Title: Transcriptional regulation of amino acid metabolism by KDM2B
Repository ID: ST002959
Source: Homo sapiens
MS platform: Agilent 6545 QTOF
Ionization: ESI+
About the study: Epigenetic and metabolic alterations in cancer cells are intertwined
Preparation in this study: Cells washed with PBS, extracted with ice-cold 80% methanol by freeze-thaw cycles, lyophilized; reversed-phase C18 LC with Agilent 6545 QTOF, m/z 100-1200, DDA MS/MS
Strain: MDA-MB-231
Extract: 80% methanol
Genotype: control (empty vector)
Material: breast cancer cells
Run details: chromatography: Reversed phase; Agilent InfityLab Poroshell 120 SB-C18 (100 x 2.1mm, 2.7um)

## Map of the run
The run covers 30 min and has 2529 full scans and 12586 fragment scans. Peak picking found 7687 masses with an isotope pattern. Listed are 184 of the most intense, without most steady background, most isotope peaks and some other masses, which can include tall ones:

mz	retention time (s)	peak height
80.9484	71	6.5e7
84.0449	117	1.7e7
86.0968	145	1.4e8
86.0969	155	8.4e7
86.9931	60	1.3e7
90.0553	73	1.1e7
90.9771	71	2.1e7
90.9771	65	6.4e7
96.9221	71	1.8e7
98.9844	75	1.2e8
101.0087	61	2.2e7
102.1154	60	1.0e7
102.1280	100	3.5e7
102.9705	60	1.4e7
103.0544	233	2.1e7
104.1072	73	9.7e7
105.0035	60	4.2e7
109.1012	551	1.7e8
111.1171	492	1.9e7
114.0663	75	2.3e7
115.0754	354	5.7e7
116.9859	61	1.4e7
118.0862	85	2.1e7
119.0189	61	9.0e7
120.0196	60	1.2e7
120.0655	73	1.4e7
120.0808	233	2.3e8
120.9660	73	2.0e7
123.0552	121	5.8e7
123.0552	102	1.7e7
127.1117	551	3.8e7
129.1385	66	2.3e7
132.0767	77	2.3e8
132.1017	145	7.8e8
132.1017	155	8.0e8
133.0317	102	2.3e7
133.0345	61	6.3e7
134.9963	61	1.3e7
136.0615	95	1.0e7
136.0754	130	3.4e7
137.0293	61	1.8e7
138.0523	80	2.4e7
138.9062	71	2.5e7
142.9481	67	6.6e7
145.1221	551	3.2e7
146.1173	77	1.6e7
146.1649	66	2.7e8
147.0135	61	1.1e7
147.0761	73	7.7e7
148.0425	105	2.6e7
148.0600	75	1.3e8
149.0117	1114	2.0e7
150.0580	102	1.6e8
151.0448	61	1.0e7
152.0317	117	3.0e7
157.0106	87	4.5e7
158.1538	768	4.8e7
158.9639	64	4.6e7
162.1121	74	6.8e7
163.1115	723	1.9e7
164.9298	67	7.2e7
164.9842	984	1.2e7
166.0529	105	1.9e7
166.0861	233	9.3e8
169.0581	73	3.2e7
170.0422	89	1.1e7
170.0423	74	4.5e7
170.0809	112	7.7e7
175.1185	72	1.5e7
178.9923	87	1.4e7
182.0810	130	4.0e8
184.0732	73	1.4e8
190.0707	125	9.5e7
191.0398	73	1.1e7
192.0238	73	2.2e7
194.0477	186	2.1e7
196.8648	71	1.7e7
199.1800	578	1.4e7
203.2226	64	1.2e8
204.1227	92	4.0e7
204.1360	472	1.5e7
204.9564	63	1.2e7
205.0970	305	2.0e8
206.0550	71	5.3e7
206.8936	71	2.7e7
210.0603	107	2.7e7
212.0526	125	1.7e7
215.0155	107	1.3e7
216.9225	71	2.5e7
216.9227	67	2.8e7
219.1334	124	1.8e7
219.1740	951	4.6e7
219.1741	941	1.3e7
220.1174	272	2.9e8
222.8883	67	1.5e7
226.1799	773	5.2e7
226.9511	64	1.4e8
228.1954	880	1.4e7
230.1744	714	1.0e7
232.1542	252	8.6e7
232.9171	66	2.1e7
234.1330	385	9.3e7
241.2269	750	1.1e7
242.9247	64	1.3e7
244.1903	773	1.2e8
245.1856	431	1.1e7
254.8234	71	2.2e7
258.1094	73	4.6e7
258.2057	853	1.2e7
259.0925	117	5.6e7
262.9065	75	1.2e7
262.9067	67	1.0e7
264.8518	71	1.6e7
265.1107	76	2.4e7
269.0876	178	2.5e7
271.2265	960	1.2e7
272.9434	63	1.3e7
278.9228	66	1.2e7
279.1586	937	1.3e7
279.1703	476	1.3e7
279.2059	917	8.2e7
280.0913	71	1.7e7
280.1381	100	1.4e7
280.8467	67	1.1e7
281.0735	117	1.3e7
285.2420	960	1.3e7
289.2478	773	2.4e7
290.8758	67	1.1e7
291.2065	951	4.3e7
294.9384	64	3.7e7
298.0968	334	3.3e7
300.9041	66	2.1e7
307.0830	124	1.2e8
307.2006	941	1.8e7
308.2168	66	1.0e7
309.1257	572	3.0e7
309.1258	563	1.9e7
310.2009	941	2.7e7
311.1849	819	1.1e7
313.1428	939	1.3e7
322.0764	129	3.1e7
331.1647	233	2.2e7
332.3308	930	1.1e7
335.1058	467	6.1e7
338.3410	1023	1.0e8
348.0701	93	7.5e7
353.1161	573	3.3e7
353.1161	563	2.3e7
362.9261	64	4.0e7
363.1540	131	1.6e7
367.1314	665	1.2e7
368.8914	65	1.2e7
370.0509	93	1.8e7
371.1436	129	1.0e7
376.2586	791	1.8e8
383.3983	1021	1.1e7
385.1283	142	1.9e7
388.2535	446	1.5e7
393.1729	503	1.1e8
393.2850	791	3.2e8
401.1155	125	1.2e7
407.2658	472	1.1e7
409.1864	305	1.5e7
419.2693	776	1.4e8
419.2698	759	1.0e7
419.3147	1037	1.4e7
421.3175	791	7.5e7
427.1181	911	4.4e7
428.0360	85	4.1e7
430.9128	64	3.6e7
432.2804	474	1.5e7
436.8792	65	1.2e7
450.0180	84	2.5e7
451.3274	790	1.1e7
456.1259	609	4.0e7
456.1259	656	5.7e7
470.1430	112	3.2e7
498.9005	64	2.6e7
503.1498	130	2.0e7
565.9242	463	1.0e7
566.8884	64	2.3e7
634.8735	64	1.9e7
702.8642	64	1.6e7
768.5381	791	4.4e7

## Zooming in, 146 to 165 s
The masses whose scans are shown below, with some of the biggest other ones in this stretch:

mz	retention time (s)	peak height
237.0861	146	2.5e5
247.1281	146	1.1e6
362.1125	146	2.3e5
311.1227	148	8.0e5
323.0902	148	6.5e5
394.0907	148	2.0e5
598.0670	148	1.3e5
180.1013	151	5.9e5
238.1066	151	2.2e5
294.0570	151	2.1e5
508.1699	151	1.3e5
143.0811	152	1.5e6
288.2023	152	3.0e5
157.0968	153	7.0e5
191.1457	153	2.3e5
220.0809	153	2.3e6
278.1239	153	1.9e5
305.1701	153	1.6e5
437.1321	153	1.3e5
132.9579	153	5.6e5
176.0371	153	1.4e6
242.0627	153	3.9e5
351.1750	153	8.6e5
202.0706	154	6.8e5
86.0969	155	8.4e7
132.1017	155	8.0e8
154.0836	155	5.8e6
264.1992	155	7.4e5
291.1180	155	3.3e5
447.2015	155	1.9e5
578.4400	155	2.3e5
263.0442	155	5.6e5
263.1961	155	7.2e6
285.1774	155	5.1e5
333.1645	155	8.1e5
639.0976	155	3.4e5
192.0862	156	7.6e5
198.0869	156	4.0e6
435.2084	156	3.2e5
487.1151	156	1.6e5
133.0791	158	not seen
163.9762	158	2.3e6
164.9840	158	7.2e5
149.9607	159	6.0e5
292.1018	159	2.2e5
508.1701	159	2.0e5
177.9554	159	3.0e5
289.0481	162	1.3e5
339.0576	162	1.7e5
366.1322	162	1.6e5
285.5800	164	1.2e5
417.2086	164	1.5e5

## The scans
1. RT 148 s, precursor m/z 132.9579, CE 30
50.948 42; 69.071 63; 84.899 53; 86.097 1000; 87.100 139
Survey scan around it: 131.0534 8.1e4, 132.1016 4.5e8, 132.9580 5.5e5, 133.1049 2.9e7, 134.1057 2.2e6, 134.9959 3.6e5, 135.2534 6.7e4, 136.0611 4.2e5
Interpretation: Reads as inorganic or metal-containing ion. A better scan would help confirm this. (p = 0.78) The spectrum may be mixed.

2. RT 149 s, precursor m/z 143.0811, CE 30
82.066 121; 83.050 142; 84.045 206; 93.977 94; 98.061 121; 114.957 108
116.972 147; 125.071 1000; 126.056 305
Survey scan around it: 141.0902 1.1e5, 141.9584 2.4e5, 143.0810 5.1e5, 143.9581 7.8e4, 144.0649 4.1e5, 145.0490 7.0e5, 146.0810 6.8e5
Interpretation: Ion formula C6H11N2O2+; adduct and structure open. (p = 0.99).
Peaks:
- 126.056 C6H8NO2+ loss of NH3
- 125.071 C6H9N2O+ loss of H2O
- 98.061 C5H8NO+ loss of CH3NO
- 84.045 C4H6NO+ loss of C2H5NO
- 83.050 C5H7O+ loss of CH4N2O
- 82.066 C5H8N+ loss of CH3NO2

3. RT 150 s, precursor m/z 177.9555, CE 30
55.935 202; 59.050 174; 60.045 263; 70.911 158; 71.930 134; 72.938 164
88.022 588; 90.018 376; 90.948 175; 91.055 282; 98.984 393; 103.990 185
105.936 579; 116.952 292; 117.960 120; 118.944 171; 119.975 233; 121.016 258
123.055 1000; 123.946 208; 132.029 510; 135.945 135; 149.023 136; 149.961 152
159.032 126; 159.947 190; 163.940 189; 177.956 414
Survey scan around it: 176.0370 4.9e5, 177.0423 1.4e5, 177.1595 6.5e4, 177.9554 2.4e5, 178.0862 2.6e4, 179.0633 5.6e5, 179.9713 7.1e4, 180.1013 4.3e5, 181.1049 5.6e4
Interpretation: Probably not a sample metabolite as such: iron adduct ion, FeC4H5NO2Na+. (p = 0.93)

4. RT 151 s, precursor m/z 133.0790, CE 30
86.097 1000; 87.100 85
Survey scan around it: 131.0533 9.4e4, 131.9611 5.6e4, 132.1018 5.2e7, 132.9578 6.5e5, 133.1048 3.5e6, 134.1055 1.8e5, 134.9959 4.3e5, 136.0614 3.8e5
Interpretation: Best ion formula, uncertain: C5H13N2S+. (p = 0.52).
Peaks:
- 86.097 C5H12N+ loss of HNS

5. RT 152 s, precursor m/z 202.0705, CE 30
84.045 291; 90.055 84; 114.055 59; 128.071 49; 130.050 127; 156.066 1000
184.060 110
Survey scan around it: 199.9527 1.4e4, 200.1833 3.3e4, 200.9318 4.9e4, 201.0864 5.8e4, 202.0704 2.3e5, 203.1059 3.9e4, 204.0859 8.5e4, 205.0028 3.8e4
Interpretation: Likely formula C8H11NO5 ([M+H]+, ion C8H12NO5+). (p = 0.89). Likely class: Carboxylic acids and derivatives.
Ranked candidates for C8H11NO5 [M+H]+:
- 0.27 1-(1-carboxyethyl)-5-oxopyrrolidine-2-carboxylic acid, CC(C(=O)O)N1C(=O)CCC1C(=O)O
- 0.05 1-(2-carboxyethyl)-5-oxopyrrolidine-2-carboxylic acid, O=C(O)CCN1C(=O)CCC1C(=O)O
- 0.68 not listed
Peaks:
- 184.060 C8H10NO4+ loss of H2O
- 156.066 C7H10NO3+ loss of CH2O2
- 130.050 C5H8NO3+ loss of C3H4O2
- 128.071 C6H10NO2+ loss of C2H2O3
- 114.055 C5H8NO2+ loss of C3H4O3
- 90.055 C3H8NO2+
- 84.045 C4H6NO+

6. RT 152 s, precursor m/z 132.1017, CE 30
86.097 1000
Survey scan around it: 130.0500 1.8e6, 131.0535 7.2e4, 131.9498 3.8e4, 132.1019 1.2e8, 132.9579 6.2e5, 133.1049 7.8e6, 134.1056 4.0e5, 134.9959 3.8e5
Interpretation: [M+H]+ of C6H13NO2; a weak lead is Leucine, CC(C)CC(N)C(=O)O or something close to it. (p = 0.56). Likely class: Carboxylic acids and derivatives.
Peaks:
- 86.097 C5H12N+ loss of CH2O2

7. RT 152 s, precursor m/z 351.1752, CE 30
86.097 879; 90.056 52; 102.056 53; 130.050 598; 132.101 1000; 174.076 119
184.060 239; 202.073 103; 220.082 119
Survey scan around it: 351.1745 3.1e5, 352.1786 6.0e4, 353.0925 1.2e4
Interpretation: Ion formula C14H27N2O8+; adduct and structure open. Another ion of the same compound would help confirm this. (p = 0.92).
Peaks:
- 220.082 C8H14NO6+
- 202.073 C8H12NO5+
- 174.076 C7H12NO4+
- 132.101 C6H14NO2+
- 130.050 C5H8NO3+
- 102.056 C4H8NO2+
- 90.056 C3H8NO2+
- 86.097 C5H12N+

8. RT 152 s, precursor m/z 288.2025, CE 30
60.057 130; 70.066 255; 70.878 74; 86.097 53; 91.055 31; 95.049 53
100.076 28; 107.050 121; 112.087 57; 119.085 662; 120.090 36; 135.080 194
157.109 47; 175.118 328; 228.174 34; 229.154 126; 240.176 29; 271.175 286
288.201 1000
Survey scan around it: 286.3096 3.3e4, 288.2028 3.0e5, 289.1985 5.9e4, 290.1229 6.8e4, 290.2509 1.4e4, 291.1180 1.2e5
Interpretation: Low-mass fragments fit 157.109 C6H13N4O+, 112.087 C5H10N3+, 86.097 C5H12N+, 70.066 C4H8N+. Often a marker: 70.066 (proline immonium); isomers are possible.

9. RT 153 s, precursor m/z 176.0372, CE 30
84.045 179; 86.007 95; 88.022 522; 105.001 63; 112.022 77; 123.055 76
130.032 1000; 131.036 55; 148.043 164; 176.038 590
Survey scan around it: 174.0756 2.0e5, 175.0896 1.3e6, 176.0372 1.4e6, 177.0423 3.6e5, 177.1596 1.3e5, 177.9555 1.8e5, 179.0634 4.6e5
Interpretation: Precursor loses CO to 148.043, CH2O2 to 130.032.

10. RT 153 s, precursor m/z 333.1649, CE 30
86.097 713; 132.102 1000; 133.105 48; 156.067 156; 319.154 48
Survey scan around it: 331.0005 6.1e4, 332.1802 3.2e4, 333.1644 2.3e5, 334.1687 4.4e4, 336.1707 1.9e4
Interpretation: Likely formula C14H24N2O7 ([M+H]+, ion C14H25N2O7+). (p = 0.99). Likely class: Carboxylic acids and derivatives.
Peaks:
- 156.067 C7H10NO3+
- 132.102 C6H14NO2+
- 86.097 C5H12N+

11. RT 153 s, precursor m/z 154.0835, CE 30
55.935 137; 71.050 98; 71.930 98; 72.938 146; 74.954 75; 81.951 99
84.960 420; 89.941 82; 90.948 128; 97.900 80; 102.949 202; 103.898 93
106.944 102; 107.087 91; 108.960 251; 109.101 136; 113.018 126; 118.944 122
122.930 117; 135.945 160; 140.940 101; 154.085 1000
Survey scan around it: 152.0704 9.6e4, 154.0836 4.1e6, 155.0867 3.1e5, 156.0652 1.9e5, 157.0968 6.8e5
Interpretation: Elutes with scan 6, and together they fit one molecule, C6H13NO2, as [M+H]+ there and [M+Na]+ here. The ion is then C6H13NNaO2+.

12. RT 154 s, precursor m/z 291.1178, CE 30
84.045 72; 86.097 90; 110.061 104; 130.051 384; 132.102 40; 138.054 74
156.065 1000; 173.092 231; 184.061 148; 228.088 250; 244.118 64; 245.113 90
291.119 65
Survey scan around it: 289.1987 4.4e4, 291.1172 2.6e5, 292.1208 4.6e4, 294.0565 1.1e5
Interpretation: Likely formula C11H18N2O7 ([M+H]+, ion C11H19N2O7+).

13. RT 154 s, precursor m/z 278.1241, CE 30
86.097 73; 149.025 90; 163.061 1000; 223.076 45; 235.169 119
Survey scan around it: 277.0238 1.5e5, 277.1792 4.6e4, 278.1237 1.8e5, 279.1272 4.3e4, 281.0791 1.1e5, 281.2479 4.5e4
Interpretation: [M+H]+ of C12H15N5O3, probably Queuine, Nc1nc2[nH]cc(CNC3C=CC(O)C3O)c2c(=O)[nH]1. (p = 0.82). Likely class: Pyrrolopyrimidines.
Ranked candidates for C12H15N5O3 [M+H]+:
- 0.82 Queuine, Nc1nc2[nH]cc(CNC3C=CC(O)C3O)c2c(=O)[nH]1
- 0.18 not listed
Peaks:
- 163.061 C7H7N4O+ (piece *Cc1c[nH]c2nc(N)[nH]c(=O)c12)
- 149.025 C8H5O3+
- 86.097 C5H12N+

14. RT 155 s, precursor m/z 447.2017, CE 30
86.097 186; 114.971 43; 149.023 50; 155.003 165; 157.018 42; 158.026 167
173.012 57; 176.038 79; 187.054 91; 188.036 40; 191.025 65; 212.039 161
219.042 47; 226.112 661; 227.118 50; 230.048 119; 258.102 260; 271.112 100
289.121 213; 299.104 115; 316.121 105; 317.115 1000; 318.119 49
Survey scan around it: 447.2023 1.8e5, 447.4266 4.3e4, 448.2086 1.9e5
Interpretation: Probably not a sample metabolite as such: iron adduct ion, FeC18H37N3O6+. (p = 0.61)

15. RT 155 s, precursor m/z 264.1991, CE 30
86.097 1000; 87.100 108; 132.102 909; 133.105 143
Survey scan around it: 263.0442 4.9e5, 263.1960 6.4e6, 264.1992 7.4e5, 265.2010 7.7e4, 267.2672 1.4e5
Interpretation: Ion formula C12H27N2O4+; adduct and structure open. The selected precursor is its M+1 isotope peak. (p = 0.98)

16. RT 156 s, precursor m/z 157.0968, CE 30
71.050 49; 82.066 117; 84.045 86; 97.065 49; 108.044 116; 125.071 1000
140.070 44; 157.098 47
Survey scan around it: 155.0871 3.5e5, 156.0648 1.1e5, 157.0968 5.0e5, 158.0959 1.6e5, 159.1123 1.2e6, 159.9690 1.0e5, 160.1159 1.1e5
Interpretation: Likely formula C7H12N2O2 ([M+H]+, ion C7H13N2O2+). (p = 0.85).
Peaks:
- 157.098 C7H13N2O2+ (precursor)
- 125.071 C6H9N2O+ loss of CH4O
- 108.044 C6H6NO+
- 97.065 C6H9O+ loss of CH4N2O
- 84.045 C4H6NO+ loss of C3H7NO
- 82.066 C5H8N+ loss of C2H5NO2
- 71.050 C4H7O+ loss of C3H6N2O

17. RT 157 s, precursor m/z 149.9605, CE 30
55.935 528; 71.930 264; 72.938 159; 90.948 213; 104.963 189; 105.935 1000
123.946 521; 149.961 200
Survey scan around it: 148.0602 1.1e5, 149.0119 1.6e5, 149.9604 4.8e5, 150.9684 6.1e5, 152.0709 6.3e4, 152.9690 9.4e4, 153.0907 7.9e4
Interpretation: Reads as inorganic or metal-containing ion. (p = 0.80)

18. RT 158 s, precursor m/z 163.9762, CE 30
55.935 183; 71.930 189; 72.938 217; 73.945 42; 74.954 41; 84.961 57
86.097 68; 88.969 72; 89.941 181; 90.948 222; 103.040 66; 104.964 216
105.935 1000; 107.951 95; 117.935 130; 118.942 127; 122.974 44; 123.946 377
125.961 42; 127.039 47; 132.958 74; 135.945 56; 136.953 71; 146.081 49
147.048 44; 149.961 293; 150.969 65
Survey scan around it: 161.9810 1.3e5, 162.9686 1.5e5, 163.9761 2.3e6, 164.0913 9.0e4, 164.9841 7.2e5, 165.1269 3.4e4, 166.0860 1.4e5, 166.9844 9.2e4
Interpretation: Reads as inorganic or metal-containing ion. (p = 0.80)

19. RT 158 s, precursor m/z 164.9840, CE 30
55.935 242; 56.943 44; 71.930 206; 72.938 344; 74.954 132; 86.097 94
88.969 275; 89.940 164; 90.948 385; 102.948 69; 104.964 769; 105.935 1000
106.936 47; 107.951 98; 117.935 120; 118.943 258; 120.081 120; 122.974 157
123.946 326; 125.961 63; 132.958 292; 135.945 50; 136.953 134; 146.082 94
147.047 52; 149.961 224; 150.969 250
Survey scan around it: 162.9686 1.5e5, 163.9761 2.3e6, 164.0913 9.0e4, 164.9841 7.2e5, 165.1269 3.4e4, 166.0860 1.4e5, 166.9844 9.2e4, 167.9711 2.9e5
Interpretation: Reads as inorganic or metal-containing ion. (p = 0.80)

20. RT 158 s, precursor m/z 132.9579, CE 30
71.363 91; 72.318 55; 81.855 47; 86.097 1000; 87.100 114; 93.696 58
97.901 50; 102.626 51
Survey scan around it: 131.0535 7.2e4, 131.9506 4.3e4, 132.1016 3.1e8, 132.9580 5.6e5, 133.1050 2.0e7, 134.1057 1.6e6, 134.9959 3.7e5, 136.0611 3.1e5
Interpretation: Reads as inorganic or metal-containing ion. A better scan would help confirm this. (p = 0.78) The spectrum may be mixed.

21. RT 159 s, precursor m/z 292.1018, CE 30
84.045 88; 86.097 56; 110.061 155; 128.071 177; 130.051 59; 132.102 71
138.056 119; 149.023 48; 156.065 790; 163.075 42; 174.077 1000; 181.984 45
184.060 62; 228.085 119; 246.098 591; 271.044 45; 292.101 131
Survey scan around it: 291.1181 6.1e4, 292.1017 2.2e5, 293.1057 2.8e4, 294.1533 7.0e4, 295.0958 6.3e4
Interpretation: Likely formula C11H17NO8 ([M+H]+, ion C11H18NO8+). (p = 0.99). Likely class: Carboxylic acids and derivatives.
Peaks:
- 292.101 C11H18NO8+ (precursor)
- 246.098 C10H16NO6+ loss of CH2O2
- 184.060 C8H10NO4+
- 174.077 C7H12NO4+
- 163.075 C10H11O2+
- 149.023 C8H5O3+
- 138.056 C7H8NO2+
- 132.102 C6H14NO2+
- 130.051 C5H8NO3+
- 128.071 C6H10NO2+
- 110.061 C6H8NO+
- 86.097 C5H12N+
- 84.045 C4H6NO+

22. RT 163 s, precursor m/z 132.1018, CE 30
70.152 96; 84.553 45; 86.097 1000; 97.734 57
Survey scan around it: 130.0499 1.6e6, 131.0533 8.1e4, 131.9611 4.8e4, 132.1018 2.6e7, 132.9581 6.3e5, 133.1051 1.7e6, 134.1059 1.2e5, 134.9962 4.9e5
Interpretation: Ion formula C6H14NO2+; adduct and structure open. (p = 1.00). Likely class: Carboxylic acids and derivatives. May be an in-source fragment.
Peaks:
- 86.097 C5H12N+ loss of CH2O2

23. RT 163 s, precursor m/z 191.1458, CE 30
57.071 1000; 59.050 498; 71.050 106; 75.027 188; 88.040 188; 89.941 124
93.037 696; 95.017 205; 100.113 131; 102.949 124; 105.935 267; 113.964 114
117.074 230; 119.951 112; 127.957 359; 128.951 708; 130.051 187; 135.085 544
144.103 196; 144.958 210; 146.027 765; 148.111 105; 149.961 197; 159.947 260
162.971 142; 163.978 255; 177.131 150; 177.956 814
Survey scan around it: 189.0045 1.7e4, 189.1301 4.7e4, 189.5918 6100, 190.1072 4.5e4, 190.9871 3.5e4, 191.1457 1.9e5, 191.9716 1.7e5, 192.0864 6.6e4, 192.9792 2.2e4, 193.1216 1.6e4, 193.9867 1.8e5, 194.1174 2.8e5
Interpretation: Precursor loses C4H8 to 135.085.

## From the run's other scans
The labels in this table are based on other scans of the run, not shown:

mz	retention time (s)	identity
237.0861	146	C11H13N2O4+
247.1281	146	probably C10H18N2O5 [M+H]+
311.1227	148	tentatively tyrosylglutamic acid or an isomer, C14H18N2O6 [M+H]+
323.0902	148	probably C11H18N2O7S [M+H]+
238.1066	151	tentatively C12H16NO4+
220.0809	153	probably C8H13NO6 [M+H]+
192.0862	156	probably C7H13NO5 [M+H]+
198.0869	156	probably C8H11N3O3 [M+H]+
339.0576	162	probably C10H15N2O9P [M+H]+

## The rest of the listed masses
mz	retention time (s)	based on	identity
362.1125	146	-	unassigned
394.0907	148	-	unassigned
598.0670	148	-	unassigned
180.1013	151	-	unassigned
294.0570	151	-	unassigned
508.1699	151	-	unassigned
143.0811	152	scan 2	C6H11N2O2+
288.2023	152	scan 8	unassigned
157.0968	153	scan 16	probably C7H12N2O2 [M+H]+
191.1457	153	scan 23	unassigned
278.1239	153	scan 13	likely Queuine, C12H15N5O3 [M+H]+
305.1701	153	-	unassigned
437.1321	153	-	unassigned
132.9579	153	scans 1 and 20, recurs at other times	probably an inorganic or metal-containing ion (perhaps background, or a peak's tail)
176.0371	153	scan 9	unassigned
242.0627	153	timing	probably [M+Na]+ of the molecule that gives 220.0809 (C8H13NO6)
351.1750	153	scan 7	probably C14H27N2O8+
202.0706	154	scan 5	probably C8H11NO5 [M+H]+
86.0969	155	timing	probably an in-source fragment of the molecule that gives 132.1017 (tentatively Leucine or an isomer)
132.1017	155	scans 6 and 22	tentatively Leucine or an isomer, C6H13NO2 [M+H]+
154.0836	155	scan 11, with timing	probably [M+Na]+ of the molecule that gives 132.1017 (tentatively Leucine or an isomer)
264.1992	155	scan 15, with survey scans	probably an isotope peak of 263.1961
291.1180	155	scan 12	probably C11H18N2O7 [M+H]+
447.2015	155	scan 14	probably an iron adduct ion
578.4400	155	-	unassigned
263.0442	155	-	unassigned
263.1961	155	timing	probably [2M+H]+ of the molecule that gives 132.1017 (tentatively Leucine or an isomer)
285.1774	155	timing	probably [2M+Na]+ of the molecule that gives 132.1017 (tentatively Leucine or an isomer)
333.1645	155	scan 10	probably C14H24N2O7 [M+H]+
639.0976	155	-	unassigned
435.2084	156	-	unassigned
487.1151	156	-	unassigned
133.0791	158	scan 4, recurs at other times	tentatively C5H13N2S+ (not in the survey scan, so doubtful) (perhaps background, or a peak's tail)
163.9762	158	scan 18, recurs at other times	probably an inorganic or metal-containing ion (perhaps background, or a peak's tail)
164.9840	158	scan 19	probably an inorganic or metal-containing ion
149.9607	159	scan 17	probably an inorganic or metal-containing ion
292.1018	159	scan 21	probably C11H17NO8 [M+H]+
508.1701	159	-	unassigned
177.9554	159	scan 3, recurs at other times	probably an iron adduct ion (perhaps background, or a peak's tail)
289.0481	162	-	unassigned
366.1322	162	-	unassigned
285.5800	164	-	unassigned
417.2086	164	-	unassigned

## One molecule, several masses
- At 153 s, 2 masses probably come from one molecule, C8H13NO6: 220.0809 [M+H]+ and 242.0627 [M+Na]+.
- At 155 s, 5 masses probably come from one molecule, tentatively Leucine or an isomer (C6H13NO2): 132.1017 [M+H]+, 154.0836 [M+Na]+, 263.1961 [2M+H]+, 285.1774 [2M+Na]+ and 86.0969 fragment.